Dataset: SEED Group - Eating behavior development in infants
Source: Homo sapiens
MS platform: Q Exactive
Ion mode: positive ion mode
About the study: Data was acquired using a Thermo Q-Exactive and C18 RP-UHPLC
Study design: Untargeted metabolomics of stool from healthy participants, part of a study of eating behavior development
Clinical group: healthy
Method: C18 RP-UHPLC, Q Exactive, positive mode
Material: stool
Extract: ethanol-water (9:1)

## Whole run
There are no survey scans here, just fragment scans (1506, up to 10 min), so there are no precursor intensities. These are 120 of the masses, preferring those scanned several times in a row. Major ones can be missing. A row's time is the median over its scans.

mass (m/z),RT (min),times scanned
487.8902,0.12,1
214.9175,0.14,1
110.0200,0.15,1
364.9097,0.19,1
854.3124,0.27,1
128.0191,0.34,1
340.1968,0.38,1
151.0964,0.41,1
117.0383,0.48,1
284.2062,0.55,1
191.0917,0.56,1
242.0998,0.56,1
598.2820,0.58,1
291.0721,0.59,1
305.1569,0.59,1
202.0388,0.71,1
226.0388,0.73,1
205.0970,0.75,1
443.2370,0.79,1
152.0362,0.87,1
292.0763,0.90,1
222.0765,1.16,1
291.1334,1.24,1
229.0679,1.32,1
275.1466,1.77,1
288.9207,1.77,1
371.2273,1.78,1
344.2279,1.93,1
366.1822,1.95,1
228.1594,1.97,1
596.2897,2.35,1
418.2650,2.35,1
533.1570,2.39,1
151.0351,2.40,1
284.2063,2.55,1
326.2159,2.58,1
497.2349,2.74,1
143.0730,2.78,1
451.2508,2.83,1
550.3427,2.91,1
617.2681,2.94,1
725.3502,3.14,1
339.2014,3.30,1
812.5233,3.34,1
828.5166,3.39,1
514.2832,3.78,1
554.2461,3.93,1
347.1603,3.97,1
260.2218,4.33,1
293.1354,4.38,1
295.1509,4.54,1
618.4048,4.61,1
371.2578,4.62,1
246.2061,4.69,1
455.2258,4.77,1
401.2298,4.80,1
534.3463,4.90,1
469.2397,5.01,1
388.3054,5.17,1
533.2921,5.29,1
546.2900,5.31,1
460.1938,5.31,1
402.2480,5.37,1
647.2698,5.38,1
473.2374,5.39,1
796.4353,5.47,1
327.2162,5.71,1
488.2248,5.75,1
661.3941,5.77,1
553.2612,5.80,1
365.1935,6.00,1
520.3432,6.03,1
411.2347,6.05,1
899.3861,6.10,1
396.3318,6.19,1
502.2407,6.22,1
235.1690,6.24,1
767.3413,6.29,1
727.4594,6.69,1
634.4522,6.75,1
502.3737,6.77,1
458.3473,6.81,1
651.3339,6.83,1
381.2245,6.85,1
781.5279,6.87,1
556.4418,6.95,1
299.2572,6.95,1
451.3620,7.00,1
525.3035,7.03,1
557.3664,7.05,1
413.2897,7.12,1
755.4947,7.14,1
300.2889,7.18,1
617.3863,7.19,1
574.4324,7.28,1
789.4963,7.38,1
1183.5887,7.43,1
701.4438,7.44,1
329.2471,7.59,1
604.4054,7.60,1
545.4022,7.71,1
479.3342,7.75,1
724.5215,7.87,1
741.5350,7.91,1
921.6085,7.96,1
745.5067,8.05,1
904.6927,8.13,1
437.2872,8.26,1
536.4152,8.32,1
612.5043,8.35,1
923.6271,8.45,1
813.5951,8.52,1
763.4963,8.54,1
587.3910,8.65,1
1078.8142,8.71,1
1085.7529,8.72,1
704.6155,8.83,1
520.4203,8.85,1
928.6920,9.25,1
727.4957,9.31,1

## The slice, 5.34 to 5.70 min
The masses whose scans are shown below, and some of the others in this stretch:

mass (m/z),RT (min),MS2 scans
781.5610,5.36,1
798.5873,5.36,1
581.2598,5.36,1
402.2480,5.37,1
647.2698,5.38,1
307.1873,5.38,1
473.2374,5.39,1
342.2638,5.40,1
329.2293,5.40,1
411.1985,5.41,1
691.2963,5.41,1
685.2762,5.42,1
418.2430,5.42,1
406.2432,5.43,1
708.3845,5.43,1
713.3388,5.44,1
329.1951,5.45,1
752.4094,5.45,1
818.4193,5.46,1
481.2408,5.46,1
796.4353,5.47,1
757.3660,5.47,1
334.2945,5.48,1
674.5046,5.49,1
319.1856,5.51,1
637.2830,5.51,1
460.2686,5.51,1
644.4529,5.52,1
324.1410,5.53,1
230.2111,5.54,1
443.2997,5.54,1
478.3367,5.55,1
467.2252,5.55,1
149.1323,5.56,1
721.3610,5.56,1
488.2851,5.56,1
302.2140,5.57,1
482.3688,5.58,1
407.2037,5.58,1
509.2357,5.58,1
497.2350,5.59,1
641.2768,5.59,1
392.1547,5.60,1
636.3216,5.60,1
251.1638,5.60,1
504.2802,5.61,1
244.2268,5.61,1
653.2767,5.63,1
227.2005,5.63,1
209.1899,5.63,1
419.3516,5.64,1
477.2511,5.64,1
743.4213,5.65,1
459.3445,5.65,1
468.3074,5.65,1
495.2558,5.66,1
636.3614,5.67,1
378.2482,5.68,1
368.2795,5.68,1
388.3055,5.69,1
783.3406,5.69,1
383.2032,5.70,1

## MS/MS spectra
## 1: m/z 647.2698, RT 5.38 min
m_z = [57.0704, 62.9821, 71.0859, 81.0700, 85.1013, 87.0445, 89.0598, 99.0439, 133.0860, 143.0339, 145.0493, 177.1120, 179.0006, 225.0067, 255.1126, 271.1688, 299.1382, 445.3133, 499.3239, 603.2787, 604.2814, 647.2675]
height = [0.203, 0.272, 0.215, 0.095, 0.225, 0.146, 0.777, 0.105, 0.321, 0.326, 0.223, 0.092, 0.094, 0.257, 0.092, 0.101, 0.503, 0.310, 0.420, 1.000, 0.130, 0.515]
Mass differences fit CO2 to 603.2787. Fragments with one fitting formula: 143.0339 C6H7O4+, 99.0439 C5H7O2+, 89.0598 C4H9O2+, 87.0445 C4H7O2+, 85.1013 C6H13+, 81.0700 C6H9+, 71.0859 C5H11+, 57.0704 C4H9+. Formula: undetermined. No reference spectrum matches.

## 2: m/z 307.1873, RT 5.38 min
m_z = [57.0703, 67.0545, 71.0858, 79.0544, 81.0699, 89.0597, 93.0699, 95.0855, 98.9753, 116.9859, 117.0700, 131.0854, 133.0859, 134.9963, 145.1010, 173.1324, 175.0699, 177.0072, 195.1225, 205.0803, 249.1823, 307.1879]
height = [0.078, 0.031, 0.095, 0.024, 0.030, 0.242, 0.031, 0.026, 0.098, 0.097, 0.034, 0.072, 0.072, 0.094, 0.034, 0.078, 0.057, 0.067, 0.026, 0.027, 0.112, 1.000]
Tentative composition C16H28NaO4+. Another ion of the same compound would help confirm this. Confidence 0.64.
Peak formulas, by exact mass:
m/z 307.1879 precursor
m/z 249.1823 C14H26NaO2+
m/z 173.1324 C13H17+
m/z 145.1010 C11H13+
m/z 131.0854 C10H11+
m/z 117.0700 C9H9+
m/z 95.0855 C7H11+
m/z 93.0699 C7H9+
m/z 81.0699 C6H9+
m/z 79.0544 C6H7+
m/z 71.0858 C5H11+
m/z 67.0545 C5H7+
m/z 57.0703 C4H9+

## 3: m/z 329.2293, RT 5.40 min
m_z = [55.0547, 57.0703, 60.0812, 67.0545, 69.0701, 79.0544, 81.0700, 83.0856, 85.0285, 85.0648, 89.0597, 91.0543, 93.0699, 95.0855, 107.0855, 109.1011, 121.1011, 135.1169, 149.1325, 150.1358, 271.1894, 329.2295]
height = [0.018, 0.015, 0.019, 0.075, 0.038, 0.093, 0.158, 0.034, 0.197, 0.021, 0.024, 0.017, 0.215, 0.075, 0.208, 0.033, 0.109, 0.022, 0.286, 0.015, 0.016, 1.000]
Tentative composition C16H34NaO5+. Another ion of the same compound would help confirm this. Confidence 0.72.
Peak formulas, by exact mass:
m/z 329.2295 precursor
m/z 149.1325 C11H17+
m/z 135.1169 C10H15+
m/z 109.1011 C8H13+
m/z 107.0855 C8H11+
m/z 95.0855 C7H11+
m/z 93.0699 C7H9+
m/z 91.0543 C7H7+
m/z 89.0597 C4H9O2+
m/z 85.0648 C5H9O+
m/z 85.0285 C4H5O2+
m/z 83.0856 C6H11+
m/z 81.0700 C6H9+
m/z 79.0544 C6H7+
m/z 69.0701 C5H9+
m/z 67.0545 C5H7+
m/z 57.0703 C4H9+
m/z 55.0547 C4H7+

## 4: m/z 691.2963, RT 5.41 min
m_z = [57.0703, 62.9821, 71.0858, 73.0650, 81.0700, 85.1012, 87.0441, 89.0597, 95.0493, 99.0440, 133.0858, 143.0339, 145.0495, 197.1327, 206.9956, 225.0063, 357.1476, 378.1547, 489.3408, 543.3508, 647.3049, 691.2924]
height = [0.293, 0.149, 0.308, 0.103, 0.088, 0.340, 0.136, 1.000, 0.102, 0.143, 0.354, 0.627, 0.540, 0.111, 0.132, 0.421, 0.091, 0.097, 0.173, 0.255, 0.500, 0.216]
Fragments with one fitting formula: 143.0339 C6H7O4+, 99.0440 C5H7O2+, 95.0493 C6H7O+, 89.0597 C4H9O2+, 87.0441 C4H7O2+, 85.1012 C6H13+, 81.0700 C6H9+, 73.0650 C4H9O+, 71.0858 C5H11+, 57.0703 C4H9+. Formula: undetermined. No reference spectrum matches.

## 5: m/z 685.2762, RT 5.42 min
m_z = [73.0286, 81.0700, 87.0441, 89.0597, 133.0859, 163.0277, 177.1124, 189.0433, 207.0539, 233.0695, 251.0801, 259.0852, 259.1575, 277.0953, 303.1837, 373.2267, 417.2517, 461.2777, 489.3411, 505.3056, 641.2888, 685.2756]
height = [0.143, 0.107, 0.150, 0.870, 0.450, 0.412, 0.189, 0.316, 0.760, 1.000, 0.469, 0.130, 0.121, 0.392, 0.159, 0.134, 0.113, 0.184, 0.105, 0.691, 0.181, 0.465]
Mass differences fit CO2 to 641.2888. Fragments with one fitting formula: 89.0597 C4H9O2+, 87.0441 C4H7O2+, 81.0700 C6H9+, 73.0286 C3H5O2+. Formula: undetermined. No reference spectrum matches.

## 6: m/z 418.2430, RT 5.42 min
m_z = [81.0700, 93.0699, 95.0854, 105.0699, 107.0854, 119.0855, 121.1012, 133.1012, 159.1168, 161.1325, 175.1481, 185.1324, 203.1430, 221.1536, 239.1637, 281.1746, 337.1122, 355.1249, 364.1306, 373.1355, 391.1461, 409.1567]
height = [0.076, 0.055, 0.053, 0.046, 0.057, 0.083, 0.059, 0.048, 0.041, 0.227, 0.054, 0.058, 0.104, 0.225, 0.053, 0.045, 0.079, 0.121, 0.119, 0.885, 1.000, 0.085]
Ion C20H36NO8+, likely [M+NH4]+ of C20H32O8; structure open. Some main peaks are unassigned, so the spectrum may be mixed.

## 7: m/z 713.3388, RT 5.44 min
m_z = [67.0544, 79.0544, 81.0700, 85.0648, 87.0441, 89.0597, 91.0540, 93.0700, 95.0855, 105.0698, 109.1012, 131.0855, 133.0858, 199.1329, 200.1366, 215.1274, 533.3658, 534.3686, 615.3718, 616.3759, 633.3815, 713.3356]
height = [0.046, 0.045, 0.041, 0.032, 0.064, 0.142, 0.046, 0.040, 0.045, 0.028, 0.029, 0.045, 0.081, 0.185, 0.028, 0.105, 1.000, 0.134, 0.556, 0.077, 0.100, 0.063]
Mass differences fit SO3 to 633.3815. Fragments with one fitting formula: 89.0597 C4H9O2+, 87.0441 C4H7O2+. Candidate ion formulas, none certain: C36H57O10S2+, score 0.11. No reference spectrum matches.

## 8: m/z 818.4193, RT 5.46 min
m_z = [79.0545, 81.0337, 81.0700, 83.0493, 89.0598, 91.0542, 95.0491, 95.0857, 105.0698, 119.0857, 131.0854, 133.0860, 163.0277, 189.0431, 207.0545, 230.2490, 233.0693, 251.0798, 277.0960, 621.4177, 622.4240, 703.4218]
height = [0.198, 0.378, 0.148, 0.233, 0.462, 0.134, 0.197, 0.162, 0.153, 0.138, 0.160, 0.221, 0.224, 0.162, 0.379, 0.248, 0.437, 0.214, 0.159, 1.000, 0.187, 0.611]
Fragments with one fitting formula: 131.0854 C10H11+, 119.0857 C9H11+, 105.0698 C8H9+, 95.0857 C7H11+, 95.0491 C6H7O+, 91.0542 C7H7+, 89.0598 C4H9O2+, 83.0493 C5H7O+, 81.0700 C6H9+, 81.0337 C5H5O+, 79.0545 C6H7+. Formula: undetermined. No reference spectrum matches.

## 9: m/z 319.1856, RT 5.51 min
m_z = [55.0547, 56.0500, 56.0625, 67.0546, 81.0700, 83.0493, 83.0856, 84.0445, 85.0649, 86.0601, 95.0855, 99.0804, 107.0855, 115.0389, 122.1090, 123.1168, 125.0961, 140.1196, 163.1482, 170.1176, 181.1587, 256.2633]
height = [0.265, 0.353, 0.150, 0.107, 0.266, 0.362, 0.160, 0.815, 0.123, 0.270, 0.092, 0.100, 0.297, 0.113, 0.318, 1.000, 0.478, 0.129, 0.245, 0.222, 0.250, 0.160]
Ion C14H27N2O6+, likely [M+NH4]+ of C14H23NO6; structure open. Confidence 0.90. Class: Fatty Acyls. Another ion of the same compound would help confirm this.
Peak formulas, by exact mass:
m/z 181.1587 C12H21O+
m/z 170.1176 C9H16NO2+
m/z 163.1482 C12H19+
m/z 125.0961 C8H13O+
m/z 123.1168 C9H15+
m/z 115.0389 C5H7O3+
m/z 107.0855 C8H11+
m/z 99.0804 C6H11O+
m/z 95.0855 C7H11+
m/z 86.0601 C4H8NO+
m/z 85.0649 C5H9O+
m/z 84.0445 C4H6NO+
m/z 83.0856 C6H11+
m/z 83.0493 C5H7O+
m/z 81.0700 C6H9+
m/z 67.0546 C5H7+
m/z 56.0500 C3H6N+
m/z 55.0547 C4H7+

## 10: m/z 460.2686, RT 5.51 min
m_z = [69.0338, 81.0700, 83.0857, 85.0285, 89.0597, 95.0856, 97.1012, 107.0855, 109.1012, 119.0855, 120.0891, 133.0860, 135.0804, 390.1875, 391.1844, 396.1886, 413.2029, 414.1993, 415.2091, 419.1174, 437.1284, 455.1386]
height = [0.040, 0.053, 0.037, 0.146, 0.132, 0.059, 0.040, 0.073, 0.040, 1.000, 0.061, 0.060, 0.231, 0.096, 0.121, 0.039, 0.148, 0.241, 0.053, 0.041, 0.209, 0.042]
Tentative composition C27H34N5O2+. This scan alone may not settle the call. Confidence 0.73.
Candidates for C27H33N5O2 [M+H]+, with the chance of each:
CN1CCC(N2CCN(C(=O)C(NC(=O)c3ccc4cc[nH]c4c3)c3ccccc3)CC2)CC1 (0.22)
something else (0.78)
Peak formulas, by exact mass:
m/z 135.0804 C9H11O+
m/z 119.0855 C9H11+
m/z 107.0855 C8H11+
m/z 97.1012 C7H13+
m/z 95.0856 C7H11+
m/z 85.0285 C4H5O2+
m/z 81.0700 C6H9+

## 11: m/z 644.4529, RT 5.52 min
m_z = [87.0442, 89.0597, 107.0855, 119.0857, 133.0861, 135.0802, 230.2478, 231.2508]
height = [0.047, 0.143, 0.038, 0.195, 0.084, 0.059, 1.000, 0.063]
Fragments with one fitting formula: 135.0802 C9H11O+, 119.0857 C9H11+, 89.0597 C4H9O2+. Candidate ion formulas, none certain: C38H62NO7+, score 0.50. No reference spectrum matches.

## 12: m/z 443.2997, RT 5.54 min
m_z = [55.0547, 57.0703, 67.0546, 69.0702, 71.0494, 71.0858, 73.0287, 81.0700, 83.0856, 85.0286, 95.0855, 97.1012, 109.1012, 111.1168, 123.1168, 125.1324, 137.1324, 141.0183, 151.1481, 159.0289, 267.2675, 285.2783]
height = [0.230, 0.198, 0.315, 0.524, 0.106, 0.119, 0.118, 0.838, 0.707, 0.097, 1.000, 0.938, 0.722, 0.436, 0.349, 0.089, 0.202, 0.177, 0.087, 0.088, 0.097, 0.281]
Ion C24H43O7+, likely [M+H]+ of C24H42O7; structure open. Confidence 0.71.
Candidates for C24H42O7 [M+H]+, with the chance of each:
Ascorbyl stearate, CCCCCCCCCCCCCCCCCC(=O)OCC(O)C1OC(=O)C(O)=C1O (0.20)
something else (0.80)
Peak formulas, by exact mass:
m/z 285.2783 C18H37O2+
m/z 267.2675 C18H35O+
m/z 159.0289 C6H7O5+
m/z 151.1481 C11H19+
m/z 141.0183 C6H5O4+
m/z 137.1324 C10H17+
m/z 125.1324 C9H17+
m/z 123.1168 C9H15+
m/z 111.1168 C8H15+
m/z 109.1012 C8H13+
m/z 97.1012 C7H13+
m/z 95.0855 C7H11+
m/z 85.0286 C4H5O2+
m/z 83.0856 C6H11+
m/z 81.0700 C6H9+
m/z 73.0287 C3H5O2+
m/z 71.0858 C5H11+
m/z 71.0494 C4H7O+
m/z 69.0702 C5H9+
m/z 67.0546 C5H7+
m/z 57.0703 C4H9+
m/z 55.0547 C4H7+

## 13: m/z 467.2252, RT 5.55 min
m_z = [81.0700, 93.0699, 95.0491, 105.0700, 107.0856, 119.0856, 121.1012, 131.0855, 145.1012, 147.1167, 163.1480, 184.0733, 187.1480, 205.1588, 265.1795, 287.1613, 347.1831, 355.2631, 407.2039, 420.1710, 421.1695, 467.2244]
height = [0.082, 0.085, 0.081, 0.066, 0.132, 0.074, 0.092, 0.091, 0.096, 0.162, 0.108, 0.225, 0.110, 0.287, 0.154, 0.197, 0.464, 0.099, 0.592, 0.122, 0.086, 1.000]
Mass differences fit C2H4O2 to 407.2039, C6H12O6 to 287.1613. Fragments with one fitting formula: 163.1480 C12H19+, 147.1167 C11H15+, 145.1012 C11H13+, 131.0855 C10H11+, 119.0856 C9H11+, 107.0856 C8H11+, 105.0700 C8H9+, 95.0491 C6H7O+, 93.0699 C7H9+, 81.0700 C6H9+. Candidate ion formulas, none certain: C22H36NaO9+, score 0.26. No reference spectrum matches.

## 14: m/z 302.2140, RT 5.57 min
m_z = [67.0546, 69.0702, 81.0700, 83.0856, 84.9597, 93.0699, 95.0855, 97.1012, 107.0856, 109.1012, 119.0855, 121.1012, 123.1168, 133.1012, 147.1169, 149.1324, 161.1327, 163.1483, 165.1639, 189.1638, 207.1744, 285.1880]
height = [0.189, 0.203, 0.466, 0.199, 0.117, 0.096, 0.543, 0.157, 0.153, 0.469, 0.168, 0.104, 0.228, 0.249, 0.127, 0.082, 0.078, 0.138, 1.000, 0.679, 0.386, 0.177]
Tentative composition C16H32NO2S+. Confidence 0.81.
Peak formulas, by exact mass:
m/z 285.1880 C16H29O2S+
m/z 207.1744 C14H23O+
m/z 189.1638 C14H21+
m/z 165.1639 C12H21+
m/z 163.1483 C12H19+
m/z 161.1327 C12H17+
m/z 149.1324 C11H17+
m/z 147.1169 C11H15+
m/z 123.1168 C9H15+
m/z 119.0855 C9H11+
m/z 109.1012 C8H13+
m/z 107.0856 C8H11+
m/z 97.1012 C7H13+
m/z 95.0855 C7H11+
m/z 93.0699 C7H9+
m/z 83.0856 C6H11+
m/z 81.0700 C6H9+
m/z 69.0702 C5H9+
m/z 67.0546 C5H7+

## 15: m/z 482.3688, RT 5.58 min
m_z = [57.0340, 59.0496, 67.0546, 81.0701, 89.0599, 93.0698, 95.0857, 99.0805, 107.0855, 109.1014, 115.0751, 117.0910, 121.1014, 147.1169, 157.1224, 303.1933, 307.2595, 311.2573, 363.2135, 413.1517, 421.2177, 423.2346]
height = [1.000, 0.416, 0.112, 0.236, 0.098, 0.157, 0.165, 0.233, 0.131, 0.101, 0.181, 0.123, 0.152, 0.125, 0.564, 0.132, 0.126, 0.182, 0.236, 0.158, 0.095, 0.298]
Ion C24H52NO8+, likely [M+NH4]+ of C24H48O8; structure open. Confidence 0.84.
Candidates for C24H48O8 [M+NH4]+, with the chance of each:
C=CCOCC(C)OCC(C)OCC(C)OCC(C)OCC(C)OCC(C)OCC(C)O (in silico) (0.10)
1,5,9,13,17,21,25,29-octaoxacyclodotriacontane, C1COCCCOCCCOCCCOCCCOCCCOCCCOCCCOC1 (0.08)
something else (0.82)
Peak formulas, by exact mass:
m/z 157.1224 C9H17O2+
m/z 147.1169 C11H15+
m/z 117.0910 C6H13O2+
m/z 115.0751 C6H11O2+
m/z 109.1014 C8H13+
m/z 107.0855 C8H11+
m/z 99.0805 C6H11O+
m/z 95.0857 C7H11+
m/z 93.0698 C7H9+
m/z 89.0599 C4H9O2+
m/z 81.0701 C6H9+
m/z 67.0546 C5H7+
m/z 59.0496 C3H7O+
m/z 57.0340 C3H5O+

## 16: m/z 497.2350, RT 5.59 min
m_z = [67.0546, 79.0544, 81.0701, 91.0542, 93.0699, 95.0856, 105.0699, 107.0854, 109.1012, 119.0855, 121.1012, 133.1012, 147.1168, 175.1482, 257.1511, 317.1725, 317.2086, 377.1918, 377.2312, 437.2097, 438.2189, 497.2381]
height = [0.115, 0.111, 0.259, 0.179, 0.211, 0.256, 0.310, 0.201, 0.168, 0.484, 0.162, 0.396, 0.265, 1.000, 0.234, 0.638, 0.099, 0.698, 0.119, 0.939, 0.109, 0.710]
Mass differences fit C6H12O6 to 317.1725. Fragments with one fitting formula: 147.1168 C11H15+, 119.0855 C9H11+, 109.1012 C8H13+, 107.0854 C8H11+, 105.0699 C8H9+, 95.0856 C7H11+, 93.0699 C7H9+, 91.0542 C7H7+, 81.0701 C6H9+, 79.0544 C6H7+, 67.0546 C5H7+. Formula: undetermined. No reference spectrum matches.

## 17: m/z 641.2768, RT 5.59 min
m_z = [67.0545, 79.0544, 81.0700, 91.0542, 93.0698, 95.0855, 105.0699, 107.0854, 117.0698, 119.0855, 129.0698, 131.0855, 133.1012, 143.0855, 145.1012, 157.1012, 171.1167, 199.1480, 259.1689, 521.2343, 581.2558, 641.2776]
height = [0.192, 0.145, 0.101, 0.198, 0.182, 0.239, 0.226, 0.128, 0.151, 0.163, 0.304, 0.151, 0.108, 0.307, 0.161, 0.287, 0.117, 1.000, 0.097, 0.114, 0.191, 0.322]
Mass differences fit C2H4O2 to 581.2558. Fragments with one fitting formula: 171.1167 C13H15+, 157.1012 C12H13+, 145.1012 C11H13+, 143.0855 C11H11+, 131.0855 C10H11+, 129.0698 C10H9+, 119.0855 C9H11+, 117.0698 C9H9+, 107.0854 C8H11+, 105.0699 C8H9+, 95.0855 C7H11+, 93.0698 C7H9+, 91.0542 C7H7+, 81.0700 C6H9+, 79.0544 C6H7+, 67.0545 C5H7+. Candidate ion formulas, none certain: C26H45N2O16+, score 0.37; C29H46NaO14+, score 0.11. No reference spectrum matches.

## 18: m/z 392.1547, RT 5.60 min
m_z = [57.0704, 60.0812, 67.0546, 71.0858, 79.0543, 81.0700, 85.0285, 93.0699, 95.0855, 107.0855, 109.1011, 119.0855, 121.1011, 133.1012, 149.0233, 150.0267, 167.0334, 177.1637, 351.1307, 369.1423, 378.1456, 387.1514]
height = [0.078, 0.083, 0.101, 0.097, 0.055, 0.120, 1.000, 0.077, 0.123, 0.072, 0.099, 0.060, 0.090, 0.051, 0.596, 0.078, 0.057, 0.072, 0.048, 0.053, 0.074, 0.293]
Tentative composition C16H26NO10+. This spectrum alone may not be enough to confirm it. Confidence 0.54.
Peak formulas, by exact mass:
m/z 177.1637 C13H21+
m/z 167.0334 C8H7O4+
m/z 149.0233 C8H5O3+
m/z 119.0855 C9H11+
m/z 109.1011 C8H13+
m/z 107.0855 C8H11+
m/z 95.0855 C7H11+
m/z 93.0699 C7H9+
m/z 85.0285 C4H5O2+
m/z 81.0700 C6H9+
m/z 79.0543 C6H7+
m/z 71.0858 C5H11+
m/z 67.0546 C5H7+
m/z 57.0704 C4H9+

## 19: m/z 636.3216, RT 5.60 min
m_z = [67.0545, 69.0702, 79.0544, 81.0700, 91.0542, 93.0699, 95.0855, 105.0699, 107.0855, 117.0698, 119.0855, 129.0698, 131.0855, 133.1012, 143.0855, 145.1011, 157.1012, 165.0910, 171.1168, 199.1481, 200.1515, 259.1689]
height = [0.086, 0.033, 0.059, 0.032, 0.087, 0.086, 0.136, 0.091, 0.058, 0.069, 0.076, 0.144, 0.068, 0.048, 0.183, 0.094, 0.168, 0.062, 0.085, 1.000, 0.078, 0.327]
Candidate ion formulas, none certain: C29H50NO14+, score 0.76. The first would be C29H46O14 as [M+NH4]+. Assuming C29H50NO14+: assigned ions: 259.1689 C17H23O2+, 199.1481 C15H19+, 171.1168 C13H15+, 165.0910 C10H13O2+, 157.1012 C12H13+, 145.1011 C11H13+, 143.0855 C11H11+, 131.0855 C10H11+, 129.0698 C10H9+, 119.0855 C9H11+, 117.0698 C9H9+, 107.0855 C8H11+, 105.0699 C8H9+, 95.0855 C7H11+, 93.0699 C7H9+, 91.0542 C7H7+, 79.0544 C6H7+, 67.0545 C5H7+. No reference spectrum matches.

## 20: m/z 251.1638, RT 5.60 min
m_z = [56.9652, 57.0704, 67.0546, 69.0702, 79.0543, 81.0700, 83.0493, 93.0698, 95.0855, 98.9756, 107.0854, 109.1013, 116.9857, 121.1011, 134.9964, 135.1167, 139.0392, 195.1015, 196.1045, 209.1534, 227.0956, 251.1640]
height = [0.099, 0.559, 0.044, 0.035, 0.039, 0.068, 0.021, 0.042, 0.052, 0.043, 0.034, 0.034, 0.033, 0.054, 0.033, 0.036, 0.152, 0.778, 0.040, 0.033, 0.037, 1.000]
Tentatively 3,5-Di-Tert-Butyl-4-Hydroxybenzoic Acid, CC(C)(C)c1cc(C(=O)O)cc(C(C)(C)C)c1O (C15H22O3, [M+H]+). Confidence 0.67. Class: Benzene and substituted derivatives.
Candidates for C15H22O3 [M+H]+, with the chance of each:
3,5-Di-Tert-Butyl-4-Hydroxybenzoic Acid, CC(C)(C)c1cc(C(=O)O)cc(C(C)(C)C)c1O (0.67)
something else (0.33)
Peak formulas, by exact mass:
m/z 251.1640 precursor
m/z 209.1534 C13H21O2+
m/z 195.1015 C11H15O3+
m/z 139.0392 C7H7O3+
m/z 135.1167 C10H15+
m/z 109.1013 C8H13+
m/z 107.0854 C8H11+
m/z 95.0855 C7H11+
m/z 93.0698 C7H9+
m/z 81.0700 C6H9+
m/z 79.0543 C6H7+
m/z 69.0702 C5H9+
m/z 67.0546 C5H7+
m/z 57.0704 C4H9+

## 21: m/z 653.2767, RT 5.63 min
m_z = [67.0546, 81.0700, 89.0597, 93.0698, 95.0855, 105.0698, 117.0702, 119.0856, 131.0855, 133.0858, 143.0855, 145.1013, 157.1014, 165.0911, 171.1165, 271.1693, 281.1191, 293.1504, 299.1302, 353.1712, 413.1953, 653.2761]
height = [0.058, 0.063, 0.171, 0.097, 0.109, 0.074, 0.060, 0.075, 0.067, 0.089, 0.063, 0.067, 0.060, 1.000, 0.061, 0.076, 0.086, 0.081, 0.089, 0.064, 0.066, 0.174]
Fragments with one fitting formula: 171.1165 C13H15+, 157.1014 C12H13+, 145.1013 C11H13+, 143.0855 C11H11+, 131.0855 C10H11+, 119.0856 C9H11+, 117.0702 C9H9+, 105.0698 C8H9+, 95.0855 C7H11+, 93.0698 C7H9+, 89.0597 C4H9O2+, 81.0700 C6H9+, 67.0546 C5H7+. Candidate ion formulas, none certain: C27H45N2O16+, score 0.34. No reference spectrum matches.

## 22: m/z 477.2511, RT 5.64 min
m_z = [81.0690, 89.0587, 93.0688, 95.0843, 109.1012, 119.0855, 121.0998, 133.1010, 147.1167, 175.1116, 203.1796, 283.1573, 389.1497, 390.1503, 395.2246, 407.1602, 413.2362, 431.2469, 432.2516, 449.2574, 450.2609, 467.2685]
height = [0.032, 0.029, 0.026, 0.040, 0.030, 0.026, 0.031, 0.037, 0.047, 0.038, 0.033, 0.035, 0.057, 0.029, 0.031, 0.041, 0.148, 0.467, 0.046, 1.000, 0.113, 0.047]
Mass differences fit CO to 449.2574, CH2O2 to 431.2469, CH2O2 + H2O to 413.2362. Candidate ion formulas, none certain: C25H38N2O5P+, score 0.53. The first would be C25H37N2O5P as [M+H]+. Assuming C25H38N2O5P+: assigned product ions: 449.2574 C24H38N2O4P+, 431.2469 C24H36N2O3P+, 389.1497 C21H26O5P+, 147.1167 C11H15+. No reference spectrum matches.

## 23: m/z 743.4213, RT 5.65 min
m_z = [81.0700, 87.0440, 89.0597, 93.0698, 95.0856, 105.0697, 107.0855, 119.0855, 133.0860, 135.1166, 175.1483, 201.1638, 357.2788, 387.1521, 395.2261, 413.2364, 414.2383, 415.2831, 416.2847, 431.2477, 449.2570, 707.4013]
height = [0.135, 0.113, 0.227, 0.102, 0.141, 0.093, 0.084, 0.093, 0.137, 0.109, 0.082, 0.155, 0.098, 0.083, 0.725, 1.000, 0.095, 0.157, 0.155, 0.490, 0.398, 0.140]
Ion C36H64NaO14+, likely [2M+Na]+ of C18H32O7; structure open. Another ion of the same compound would help confirm this. Confidence 0.74.
Peak formulas, by exact mass:
m/z 431.2477 C18H39O11+
m/z 415.2831 C24H40NaO4+
m/z 413.2364 C18H37O10+
m/z 395.2261 C18H35O9+
m/z 357.2788 C24H37O2+
m/z 201.1638 C15H21+
m/z 175.1483 C13H19+
m/z 135.1166 C10H15+
m/z 119.0855 C9H11+
m/z 107.0855 C8H11+
m/z 105.0697 C8H9+
m/z 95.0856 C7H11+
m/z 93.0698 C7H9+
m/z 89.0597 C4H9O2+
m/z 87.0440 C4H7O2+
m/z 81.0700 C6H9+

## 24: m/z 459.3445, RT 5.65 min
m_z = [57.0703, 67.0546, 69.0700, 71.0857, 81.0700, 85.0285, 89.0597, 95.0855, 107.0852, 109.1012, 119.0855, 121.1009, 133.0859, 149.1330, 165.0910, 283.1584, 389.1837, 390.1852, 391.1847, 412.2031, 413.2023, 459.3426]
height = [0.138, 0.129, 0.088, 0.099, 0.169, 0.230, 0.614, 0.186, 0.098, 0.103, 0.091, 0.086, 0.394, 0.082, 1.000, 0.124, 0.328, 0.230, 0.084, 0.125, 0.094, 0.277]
Tentative composition C29H47O4+. This scan alone may not settle the call. Confidence 0.78.
Peak formulas, by exact mass:
m/z 459.3426 precursor
m/z 165.0910 C10H13O2+
m/z 149.1330 C11H17+
m/z 119.0855 C9H11+
m/z 109.1012 C8H13+
m/z 107.0852 C8H11+
m/z 95.0855 C7H11+
m/z 85.0285 C4H5O2+
m/z 81.0700 C6H9+
m/z 71.0857 C5H11+
m/z 69.0700 C5H9+
m/z 67.0546 C5H7+
m/z 57.0703 C4H9+

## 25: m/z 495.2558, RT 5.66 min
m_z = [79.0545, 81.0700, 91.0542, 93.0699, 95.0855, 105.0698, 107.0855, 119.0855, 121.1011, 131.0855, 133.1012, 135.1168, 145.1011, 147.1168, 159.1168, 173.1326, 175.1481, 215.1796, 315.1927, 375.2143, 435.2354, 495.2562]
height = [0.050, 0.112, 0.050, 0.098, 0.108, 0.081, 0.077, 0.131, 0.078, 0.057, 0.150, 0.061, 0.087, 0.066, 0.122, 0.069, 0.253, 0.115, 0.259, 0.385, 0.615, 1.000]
Ion C24H40NaO9+, likely [M+Na]+ of C24H40O9; structure open. Confidence 0.79.
Peak formulas, by exact mass:
m/z 495.2562 precursor
m/z 435.2354 C22H36NaO7+
m/z 375.2143 C20H32NaO5+
m/z 315.1927 C18H28NaO3+
m/z 215.1796 C16H23+
m/z 175.1481 C13H19+
m/z 173.1326 C13H17+
m/z 159.1168 C12H15+
m/z 147.1168 C11H15+
m/z 145.1011 C11H13+
m/z 135.1168 C10H15+
m/z 131.0855 C10H11+
m/z 119.0855 C9H11+
m/z 107.0855 C8H11+
m/z 105.0698 C8H9+
m/z 95.0855 C7H11+
m/z 93.0699 C7H9+
m/z 91.0542 C7H7+
m/z 81.0700 C6H9+
m/z 79.0545 C6H7+

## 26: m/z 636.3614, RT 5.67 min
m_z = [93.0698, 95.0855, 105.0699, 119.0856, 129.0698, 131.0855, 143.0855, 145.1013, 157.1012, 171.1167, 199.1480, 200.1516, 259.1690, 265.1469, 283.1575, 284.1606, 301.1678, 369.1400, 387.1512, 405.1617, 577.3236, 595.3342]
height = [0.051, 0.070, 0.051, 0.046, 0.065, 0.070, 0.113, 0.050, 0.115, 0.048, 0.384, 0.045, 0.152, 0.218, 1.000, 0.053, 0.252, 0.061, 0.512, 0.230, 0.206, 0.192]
Fragments with one fitting formula: 157.1012 C12H13+, 145.1013 C11H13+, 143.0855 C11H11+, 131.0855 C10H11+, 129.0698 C10H9+, 105.0699 C8H9+, 95.0855 C7H11+, 93.0698 C7H9+. Candidate ion formulas, none certain: C34H51N3NaO7+, score 0.49. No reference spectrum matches.

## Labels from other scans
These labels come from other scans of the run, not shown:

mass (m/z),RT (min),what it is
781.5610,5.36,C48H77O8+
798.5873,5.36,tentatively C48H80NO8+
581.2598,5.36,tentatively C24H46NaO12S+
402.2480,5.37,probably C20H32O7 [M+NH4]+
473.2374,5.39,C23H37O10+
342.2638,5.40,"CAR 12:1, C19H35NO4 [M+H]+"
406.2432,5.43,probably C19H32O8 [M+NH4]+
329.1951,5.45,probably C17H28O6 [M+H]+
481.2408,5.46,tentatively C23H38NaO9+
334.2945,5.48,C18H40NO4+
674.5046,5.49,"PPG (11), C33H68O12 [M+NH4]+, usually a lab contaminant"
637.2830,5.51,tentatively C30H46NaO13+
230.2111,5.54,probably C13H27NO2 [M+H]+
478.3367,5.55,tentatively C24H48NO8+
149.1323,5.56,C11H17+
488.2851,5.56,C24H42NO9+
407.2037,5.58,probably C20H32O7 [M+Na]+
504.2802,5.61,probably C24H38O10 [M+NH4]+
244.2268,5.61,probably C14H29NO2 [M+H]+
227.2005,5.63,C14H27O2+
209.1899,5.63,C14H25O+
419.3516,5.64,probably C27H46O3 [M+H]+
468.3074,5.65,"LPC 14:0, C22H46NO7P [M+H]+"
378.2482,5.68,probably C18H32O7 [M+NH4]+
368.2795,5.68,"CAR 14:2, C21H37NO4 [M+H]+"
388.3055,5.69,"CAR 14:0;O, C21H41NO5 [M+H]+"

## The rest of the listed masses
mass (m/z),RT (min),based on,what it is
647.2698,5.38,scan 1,unlabelled
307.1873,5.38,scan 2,tentatively C16H28NaO4+
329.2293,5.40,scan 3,tentatively C16H34NaO5+
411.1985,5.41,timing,probably [M+Na]+ of the molecule that gives 406.2432 (C19H32O8)
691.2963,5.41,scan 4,unlabelled
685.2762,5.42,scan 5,unlabelled
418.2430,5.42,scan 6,probably C20H32O8 [M+NH4]+ (the spectrum may be mixed)
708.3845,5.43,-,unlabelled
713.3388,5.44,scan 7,unlabelled
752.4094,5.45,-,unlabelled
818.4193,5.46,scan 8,unlabelled
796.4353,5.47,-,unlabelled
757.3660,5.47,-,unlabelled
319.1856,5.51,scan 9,probably C14H23NO6 [M+NH4]+
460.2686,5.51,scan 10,tentatively C27H34N5O2+
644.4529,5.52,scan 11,unlabelled
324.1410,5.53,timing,probably [M+Na]+ of the molecule that gives 319.1856 (C14H23NO6)
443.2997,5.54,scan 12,probably C24H42O7 [M+H]+
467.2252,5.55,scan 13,unlabelled
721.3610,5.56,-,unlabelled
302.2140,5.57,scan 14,tentatively C16H32NO2S+
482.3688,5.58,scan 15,probably C24H48O8 [M+NH4]+
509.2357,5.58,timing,probably [M+Na]+ of the molecule that gives 504.2802 (C24H38O10)
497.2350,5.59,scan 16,unlabelled
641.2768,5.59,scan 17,unlabelled
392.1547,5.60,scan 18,tentatively C16H26NO10+
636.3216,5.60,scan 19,unlabelled
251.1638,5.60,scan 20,"tentatively 3,5-Di-Tert-Butyl-4-Hydroxybenzoic Acid, C15H22O3 [M+H]+, usually a lab contaminant"
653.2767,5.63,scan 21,unlabelled
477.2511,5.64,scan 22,unlabelled
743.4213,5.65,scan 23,probably C18H32O7 [2M+Na]+
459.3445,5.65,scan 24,tentatively C29H47O4+
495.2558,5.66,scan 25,probably C24H40O9 [M+Na]+
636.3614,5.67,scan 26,unlabelled
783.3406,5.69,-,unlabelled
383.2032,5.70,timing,probably [M+Na]+ of the molecule that gives 378.2482 (C18H32O7)

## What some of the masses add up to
- At 5.43 min, 2 masses probably come from one molecule, C19H32O8: 406.2432 [M+NH4]+ and 411.1985 [M+Na]+.
- At 5.51 min, 2 masses probably come from one molecule, C14H23NO6: 319.1856 [M+NH4]+ and 324.1410 [M+Na]+.
- At 5.61 min, 2 masses probably come from one molecule, C24H38O10: 504.2802 [M+NH4]+ and 509.2357 [M+Na]+.
- At 5.68 min, 2 masses probably come from one molecule, C18H32O7: 378.2482 [M+NH4]+ and 383.2032 [M+Na]+.